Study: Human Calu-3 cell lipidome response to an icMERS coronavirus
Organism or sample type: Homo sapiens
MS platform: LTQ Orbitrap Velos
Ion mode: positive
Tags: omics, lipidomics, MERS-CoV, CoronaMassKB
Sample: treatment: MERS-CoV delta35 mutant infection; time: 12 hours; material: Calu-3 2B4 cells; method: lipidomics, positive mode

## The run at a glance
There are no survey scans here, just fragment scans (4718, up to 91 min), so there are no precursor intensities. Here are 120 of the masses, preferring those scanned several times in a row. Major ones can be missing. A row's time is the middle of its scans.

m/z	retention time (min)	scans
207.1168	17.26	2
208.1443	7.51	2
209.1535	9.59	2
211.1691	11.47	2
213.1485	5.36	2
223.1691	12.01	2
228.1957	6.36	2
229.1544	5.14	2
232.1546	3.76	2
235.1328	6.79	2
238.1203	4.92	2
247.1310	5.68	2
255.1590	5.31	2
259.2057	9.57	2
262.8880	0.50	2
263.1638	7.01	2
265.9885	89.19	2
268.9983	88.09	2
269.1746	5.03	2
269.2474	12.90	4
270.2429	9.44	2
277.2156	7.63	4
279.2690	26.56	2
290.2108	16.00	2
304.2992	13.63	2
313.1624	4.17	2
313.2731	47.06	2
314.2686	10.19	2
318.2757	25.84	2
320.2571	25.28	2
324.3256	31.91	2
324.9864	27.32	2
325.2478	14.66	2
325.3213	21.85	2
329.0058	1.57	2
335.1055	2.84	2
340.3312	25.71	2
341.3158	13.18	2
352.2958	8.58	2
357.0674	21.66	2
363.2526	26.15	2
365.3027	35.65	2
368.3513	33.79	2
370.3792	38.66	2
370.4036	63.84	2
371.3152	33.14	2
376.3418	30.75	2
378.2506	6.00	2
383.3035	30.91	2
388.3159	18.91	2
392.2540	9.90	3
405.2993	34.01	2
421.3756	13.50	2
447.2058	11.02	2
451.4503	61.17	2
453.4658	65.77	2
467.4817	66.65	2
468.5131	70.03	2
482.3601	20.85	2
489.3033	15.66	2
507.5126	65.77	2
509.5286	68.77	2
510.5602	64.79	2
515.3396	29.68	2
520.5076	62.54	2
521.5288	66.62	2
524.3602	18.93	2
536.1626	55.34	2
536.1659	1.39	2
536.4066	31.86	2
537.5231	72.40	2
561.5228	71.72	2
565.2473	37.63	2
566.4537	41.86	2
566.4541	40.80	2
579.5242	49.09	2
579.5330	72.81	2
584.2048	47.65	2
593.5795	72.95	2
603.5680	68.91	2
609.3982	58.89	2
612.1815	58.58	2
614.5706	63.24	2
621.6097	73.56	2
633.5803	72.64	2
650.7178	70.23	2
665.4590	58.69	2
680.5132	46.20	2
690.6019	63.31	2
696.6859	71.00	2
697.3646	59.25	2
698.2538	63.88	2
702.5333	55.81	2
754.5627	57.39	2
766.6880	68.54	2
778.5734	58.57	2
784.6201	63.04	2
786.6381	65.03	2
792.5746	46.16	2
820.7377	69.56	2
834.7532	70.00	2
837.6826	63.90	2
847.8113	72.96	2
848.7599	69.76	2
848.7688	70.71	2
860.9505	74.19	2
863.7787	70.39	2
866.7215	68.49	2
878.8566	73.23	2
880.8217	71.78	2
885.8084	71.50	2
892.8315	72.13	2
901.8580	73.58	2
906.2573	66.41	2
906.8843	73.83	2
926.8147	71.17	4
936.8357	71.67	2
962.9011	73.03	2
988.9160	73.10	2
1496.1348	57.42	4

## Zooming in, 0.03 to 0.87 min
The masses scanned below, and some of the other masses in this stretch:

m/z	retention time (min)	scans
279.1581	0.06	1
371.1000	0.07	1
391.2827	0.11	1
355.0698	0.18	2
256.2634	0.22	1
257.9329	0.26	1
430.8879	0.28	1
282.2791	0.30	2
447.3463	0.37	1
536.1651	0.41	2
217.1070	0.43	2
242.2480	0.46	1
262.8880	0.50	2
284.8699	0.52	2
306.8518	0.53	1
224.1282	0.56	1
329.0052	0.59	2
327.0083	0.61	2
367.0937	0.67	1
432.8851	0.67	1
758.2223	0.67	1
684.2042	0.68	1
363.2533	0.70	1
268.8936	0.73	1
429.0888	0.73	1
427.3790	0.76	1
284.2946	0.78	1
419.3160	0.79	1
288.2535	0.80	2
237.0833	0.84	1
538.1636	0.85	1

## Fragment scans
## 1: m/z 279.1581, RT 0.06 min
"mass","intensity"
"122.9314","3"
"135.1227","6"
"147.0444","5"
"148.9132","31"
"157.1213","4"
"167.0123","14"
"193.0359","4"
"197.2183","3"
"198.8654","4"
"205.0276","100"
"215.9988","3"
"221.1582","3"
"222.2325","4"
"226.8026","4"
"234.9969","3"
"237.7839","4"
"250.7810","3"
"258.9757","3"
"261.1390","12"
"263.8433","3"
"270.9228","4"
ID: Best ion formula, uncertain: C16H23O4+. A better scan would help confirm this. Much of the strong signal is not assigned to this ion.

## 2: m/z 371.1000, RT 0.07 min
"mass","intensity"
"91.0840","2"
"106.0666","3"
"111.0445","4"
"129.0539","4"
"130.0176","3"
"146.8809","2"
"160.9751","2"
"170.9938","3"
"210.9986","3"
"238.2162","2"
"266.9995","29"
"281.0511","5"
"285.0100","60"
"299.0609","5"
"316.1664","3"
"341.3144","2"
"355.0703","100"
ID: Reads as siloxane background ion. A better scan would help confirm this. (p = 0.91)

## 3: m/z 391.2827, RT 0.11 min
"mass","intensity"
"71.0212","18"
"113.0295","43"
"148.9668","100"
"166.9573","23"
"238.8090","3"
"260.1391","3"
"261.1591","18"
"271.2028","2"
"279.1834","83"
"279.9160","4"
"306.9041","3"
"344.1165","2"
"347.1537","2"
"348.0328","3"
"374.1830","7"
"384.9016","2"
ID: Best ion formula, uncertain: C24H39O4+. A better scan would help confirm this. Much of the strong signal is not assigned to this ion.

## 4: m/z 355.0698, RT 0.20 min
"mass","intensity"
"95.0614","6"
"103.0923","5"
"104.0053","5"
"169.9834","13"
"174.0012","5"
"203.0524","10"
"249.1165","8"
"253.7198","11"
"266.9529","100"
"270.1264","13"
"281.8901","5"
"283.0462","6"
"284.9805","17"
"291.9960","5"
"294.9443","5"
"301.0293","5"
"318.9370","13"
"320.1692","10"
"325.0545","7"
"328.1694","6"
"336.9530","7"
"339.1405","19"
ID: Reads as siloxane background ion. A better scan would help confirm this. (p = 0.93)

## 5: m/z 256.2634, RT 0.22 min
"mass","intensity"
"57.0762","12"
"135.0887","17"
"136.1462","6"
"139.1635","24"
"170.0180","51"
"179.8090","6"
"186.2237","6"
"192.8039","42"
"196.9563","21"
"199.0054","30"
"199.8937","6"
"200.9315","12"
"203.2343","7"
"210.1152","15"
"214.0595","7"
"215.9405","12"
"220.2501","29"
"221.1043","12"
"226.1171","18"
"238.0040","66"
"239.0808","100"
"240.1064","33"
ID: Best ion formula, uncertain: C16H34NO+. A better scan would help confirm this. Much of the strong signal is not assigned to this ion.

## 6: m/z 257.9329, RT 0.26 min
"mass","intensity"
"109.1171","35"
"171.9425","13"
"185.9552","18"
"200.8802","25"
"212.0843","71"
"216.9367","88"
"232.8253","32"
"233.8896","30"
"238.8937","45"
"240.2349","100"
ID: Reads as inorganic or metal-containing ion. (p = 0.65)

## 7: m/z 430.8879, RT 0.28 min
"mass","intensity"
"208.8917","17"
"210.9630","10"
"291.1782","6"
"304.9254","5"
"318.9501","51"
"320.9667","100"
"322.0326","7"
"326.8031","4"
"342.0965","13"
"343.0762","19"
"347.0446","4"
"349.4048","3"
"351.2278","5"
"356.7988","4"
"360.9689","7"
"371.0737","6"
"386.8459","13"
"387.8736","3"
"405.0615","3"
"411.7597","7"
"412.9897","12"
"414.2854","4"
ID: Reads as inorganic or metal-containing ion. A better scan would help confirm this. (p = 0.78)

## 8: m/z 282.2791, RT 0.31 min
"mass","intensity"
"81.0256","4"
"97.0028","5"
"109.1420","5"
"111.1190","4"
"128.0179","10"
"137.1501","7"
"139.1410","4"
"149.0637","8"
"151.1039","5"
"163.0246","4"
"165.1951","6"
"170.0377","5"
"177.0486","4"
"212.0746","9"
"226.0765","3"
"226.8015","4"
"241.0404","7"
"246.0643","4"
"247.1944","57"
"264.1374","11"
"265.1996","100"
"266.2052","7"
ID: Composition C18H36NO+; not identified further. A better scan would help confirm this. Much of the strong signal is not assigned to this ion.

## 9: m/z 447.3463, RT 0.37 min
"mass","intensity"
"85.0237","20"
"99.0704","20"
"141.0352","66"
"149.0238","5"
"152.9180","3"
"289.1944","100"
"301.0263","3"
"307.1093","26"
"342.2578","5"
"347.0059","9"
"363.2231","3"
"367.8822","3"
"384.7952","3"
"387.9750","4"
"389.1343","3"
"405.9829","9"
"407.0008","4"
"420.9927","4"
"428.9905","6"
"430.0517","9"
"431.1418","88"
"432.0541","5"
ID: Best ion formula, uncertain: C28H47O4+. A better scan would help confirm this. Much of the strong signal is not assigned to this ion.

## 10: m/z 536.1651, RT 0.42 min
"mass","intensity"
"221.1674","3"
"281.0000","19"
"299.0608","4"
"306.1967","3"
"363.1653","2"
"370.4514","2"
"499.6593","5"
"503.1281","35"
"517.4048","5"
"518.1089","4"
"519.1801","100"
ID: Reads as siloxane background ion. A better scan would help confirm this. (p = 0.93)

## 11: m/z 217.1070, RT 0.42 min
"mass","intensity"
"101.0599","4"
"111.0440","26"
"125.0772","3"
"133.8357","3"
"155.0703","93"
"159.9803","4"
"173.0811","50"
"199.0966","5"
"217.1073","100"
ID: Best ion formula, uncertain: C10H17O5+. This spectrum alone may not be enough to confirm it. (p = 0.67).
Structure candidates, most likely first: bis(2-hydroxyethyl) hexanedioate, O=C(CCCCC(=O)OCCO)OCCO as [M+H-H2O]+ (9%) | Lactone G (AA-DEG), O=C1CCCCC(=O)OCCOCCO1 as [M+H]+ (9%) | 6-[2-(2-hydroxyethoxy)ethoxy]-6-oxohexanoic acid, O=C(O)CCCCC(=O)OCCOCCO as [M+H-H2O]+ (6%) | other (76%)
Annotated peaks: m/z 217.1073 C10H17O5+ precursor | m/z 199.0966 C10H15O4+ (loss of H2O) | m/z 173.0811 C8H13O4+ (loss of C2H4O) | m/z 155.0703 C8H11O3+ (loss of C2H6O2) | m/z 111.0440 C6H7O2+ (loss of C4H10O3) | m/z 101.0599 C5H9O2+ (loss of C5H8O3)

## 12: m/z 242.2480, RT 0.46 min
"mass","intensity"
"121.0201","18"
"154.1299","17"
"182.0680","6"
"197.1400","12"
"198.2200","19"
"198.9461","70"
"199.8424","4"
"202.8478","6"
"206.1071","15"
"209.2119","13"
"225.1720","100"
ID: Best ion formula, uncertain: C15H32NO+. A better scan would help confirm this. Much of the strong signal is not assigned to this ion.

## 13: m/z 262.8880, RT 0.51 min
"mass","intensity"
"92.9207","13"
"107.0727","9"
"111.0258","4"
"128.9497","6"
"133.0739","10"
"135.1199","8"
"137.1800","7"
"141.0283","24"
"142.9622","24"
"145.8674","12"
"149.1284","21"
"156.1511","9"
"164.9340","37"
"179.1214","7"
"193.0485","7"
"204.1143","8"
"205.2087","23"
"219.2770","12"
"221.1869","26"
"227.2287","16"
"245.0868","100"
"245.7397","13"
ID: Reads as inorganic or metal-containing ion. A better scan would help confirm this. (p = 0.78)

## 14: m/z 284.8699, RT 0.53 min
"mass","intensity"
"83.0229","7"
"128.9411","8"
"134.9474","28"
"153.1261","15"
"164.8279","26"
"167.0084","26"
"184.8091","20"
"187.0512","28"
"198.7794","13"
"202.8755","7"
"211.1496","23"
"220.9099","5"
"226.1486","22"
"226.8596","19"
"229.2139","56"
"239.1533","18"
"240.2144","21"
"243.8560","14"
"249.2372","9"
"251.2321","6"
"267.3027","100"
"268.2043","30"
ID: Reads as inorganic or metal-containing ion. A better scan would help confirm this. (p = 0.78)

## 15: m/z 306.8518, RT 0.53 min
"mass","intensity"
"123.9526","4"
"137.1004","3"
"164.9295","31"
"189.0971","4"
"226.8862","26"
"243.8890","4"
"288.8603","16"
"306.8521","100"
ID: Reads as inorganic or metal-containing ion. A better scan would help confirm this. (p = 0.78)

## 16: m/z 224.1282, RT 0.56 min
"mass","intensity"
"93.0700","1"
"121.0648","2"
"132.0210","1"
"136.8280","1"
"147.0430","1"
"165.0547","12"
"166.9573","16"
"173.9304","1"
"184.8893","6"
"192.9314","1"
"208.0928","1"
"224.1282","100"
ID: Best ion formula, uncertain: C12H18NO3+. This spectrum alone may not be enough to confirm it.

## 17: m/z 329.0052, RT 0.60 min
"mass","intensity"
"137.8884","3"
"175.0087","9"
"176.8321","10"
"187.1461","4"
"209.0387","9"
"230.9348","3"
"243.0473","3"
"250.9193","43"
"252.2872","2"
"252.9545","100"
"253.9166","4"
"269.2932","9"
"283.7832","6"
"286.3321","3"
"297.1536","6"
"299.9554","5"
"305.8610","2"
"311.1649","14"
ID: Reads as inorganic or metal-containing ion. A better scan would help confirm this. (p = 0.78)

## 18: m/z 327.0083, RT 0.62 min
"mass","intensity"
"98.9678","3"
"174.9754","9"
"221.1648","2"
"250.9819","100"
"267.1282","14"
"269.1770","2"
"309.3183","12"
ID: Best ion formula, uncertain: C9H19Cl3O4P+. A better scan would help confirm this. Much of the strong signal is not assigned to this ion.

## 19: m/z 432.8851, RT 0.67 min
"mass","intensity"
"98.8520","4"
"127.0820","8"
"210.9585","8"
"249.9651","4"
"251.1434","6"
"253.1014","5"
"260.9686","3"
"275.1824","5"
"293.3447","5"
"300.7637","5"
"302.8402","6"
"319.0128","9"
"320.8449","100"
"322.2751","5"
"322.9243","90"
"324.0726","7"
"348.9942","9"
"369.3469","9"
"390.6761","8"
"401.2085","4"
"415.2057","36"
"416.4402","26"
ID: Reads as inorganic or metal-containing ion. A better scan would help confirm this. (p = 0.77)

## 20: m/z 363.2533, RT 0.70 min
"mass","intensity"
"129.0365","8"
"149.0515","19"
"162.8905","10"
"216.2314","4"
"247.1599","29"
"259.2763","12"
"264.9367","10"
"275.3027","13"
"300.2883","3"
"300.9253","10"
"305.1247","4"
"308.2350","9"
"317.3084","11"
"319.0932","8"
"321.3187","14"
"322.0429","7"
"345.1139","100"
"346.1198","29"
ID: Best ion formula, uncertain: C22H35O4+. A better scan would help confirm this. Much of the strong signal is not assigned to this ion.

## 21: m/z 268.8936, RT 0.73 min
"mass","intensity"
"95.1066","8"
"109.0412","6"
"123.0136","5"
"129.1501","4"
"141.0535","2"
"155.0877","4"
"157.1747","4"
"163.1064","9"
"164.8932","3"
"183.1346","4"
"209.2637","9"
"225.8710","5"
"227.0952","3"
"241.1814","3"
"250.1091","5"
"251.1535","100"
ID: Reads as inorganic or metal-containing ion. A better scan would help confirm this. (p = 0.75)

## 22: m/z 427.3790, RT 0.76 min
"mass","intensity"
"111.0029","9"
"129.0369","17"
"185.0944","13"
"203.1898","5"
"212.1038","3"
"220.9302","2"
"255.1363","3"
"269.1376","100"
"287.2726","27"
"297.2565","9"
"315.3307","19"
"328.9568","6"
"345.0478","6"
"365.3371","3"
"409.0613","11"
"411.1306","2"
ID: Best ion formula, uncertain: C26H51O4+. A better scan would help confirm this. Much of the strong signal is not assigned to this ion.

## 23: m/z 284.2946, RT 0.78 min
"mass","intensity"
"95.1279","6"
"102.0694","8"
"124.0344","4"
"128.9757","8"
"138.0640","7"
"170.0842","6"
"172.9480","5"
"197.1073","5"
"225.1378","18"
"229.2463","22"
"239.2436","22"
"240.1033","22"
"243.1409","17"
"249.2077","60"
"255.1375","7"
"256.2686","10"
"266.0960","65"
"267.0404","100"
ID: Best ion formula, uncertain: C18H38NO+. Much of the strong signal is not assigned to this ion.

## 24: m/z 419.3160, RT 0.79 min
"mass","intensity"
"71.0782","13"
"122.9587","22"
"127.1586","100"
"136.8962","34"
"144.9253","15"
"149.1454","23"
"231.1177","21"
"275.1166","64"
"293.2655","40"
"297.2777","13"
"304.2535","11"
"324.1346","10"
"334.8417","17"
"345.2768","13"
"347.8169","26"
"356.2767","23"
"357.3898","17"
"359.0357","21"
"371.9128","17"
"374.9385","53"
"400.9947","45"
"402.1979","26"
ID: Best ion formula, uncertain: C26H43O4+. A better scan would help confirm this. Much of the strong signal is not assigned to this ion.

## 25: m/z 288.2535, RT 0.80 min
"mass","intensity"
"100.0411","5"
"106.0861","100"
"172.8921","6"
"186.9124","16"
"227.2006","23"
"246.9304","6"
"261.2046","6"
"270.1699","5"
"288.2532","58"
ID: Best ion formula, uncertain: C16H34NO3+. A better scan would help confirm this. (p = 0.82).
Annotated peaks: m/z 288.2532 C16H34NO3+ precursor | m/z 227.2006 C14H27O2+ (loss of C2H7NO) | m/z 106.0861 C4H12NO2+ (loss of C12H22O)

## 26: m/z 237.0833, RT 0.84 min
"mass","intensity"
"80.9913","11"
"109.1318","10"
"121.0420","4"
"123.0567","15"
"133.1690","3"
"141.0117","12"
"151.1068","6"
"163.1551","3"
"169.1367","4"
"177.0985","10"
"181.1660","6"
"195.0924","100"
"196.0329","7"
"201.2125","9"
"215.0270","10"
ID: Reads as inorganic or metal-containing ion. A better scan would help confirm this. (p = 0.91)

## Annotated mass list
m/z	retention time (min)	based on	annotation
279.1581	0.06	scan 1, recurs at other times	tentatively C16H23O4+ (the spectrum may be mixed) (perhaps background, or a peak's tail)
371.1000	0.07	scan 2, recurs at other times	probably a siloxane background ion (perhaps background, or a peak's tail)
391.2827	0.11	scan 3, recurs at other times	tentatively C24H39O4+ (the spectrum may be mixed) (perhaps background, or a peak's tail)
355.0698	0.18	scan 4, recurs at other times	probably a siloxane background ion (perhaps background, or a peak's tail)
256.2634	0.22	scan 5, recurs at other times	tentatively C16H34NO+ (the spectrum may be mixed) (perhaps background, or a peak's tail)
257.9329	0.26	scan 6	probably an inorganic or metal-containing ion
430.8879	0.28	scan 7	probably an inorganic or metal-containing ion
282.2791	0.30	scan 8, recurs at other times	probably C18H36NO+ (the spectrum may be mixed) (perhaps background, or a peak's tail)
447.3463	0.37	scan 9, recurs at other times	tentatively C28H47O4+ (the spectrum may be mixed) (perhaps background, or a peak's tail)
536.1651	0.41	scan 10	probably a siloxane background ion
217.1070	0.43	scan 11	tentatively C10H17O5+
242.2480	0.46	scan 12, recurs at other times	tentatively C15H32NO+ (the spectrum may be mixed) (perhaps background, or a peak's tail)
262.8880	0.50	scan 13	probably an inorganic or metal-containing ion
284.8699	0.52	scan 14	probably an inorganic or metal-containing ion
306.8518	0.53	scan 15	probably an inorganic or metal-containing ion
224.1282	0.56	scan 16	tentatively C12H18NO3+
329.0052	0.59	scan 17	probably an inorganic or metal-containing ion
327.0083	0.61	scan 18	tentatively C9H19Cl3O4P+ (the spectrum may be mixed)
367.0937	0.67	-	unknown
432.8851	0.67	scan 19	probably an inorganic or metal-containing ion
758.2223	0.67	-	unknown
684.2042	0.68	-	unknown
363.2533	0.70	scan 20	tentatively C22H35O4+ (the spectrum may be mixed)
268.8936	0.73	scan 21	probably an inorganic or metal-containing ion
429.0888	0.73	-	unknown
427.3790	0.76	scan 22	tentatively C26H51O4+ (the spectrum may be mixed)
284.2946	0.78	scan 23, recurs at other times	tentatively C18H38NO+ (the spectrum may be mixed) (perhaps background, or a peak's tail)
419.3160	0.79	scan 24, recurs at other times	tentatively C26H43O4+ (the spectrum may be mixed) (perhaps background, or a peak's tail)
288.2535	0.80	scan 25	tentatively C16H34NO3+
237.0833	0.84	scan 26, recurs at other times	probably an inorganic or metal-containing ion (perhaps background, or a peak's tail)
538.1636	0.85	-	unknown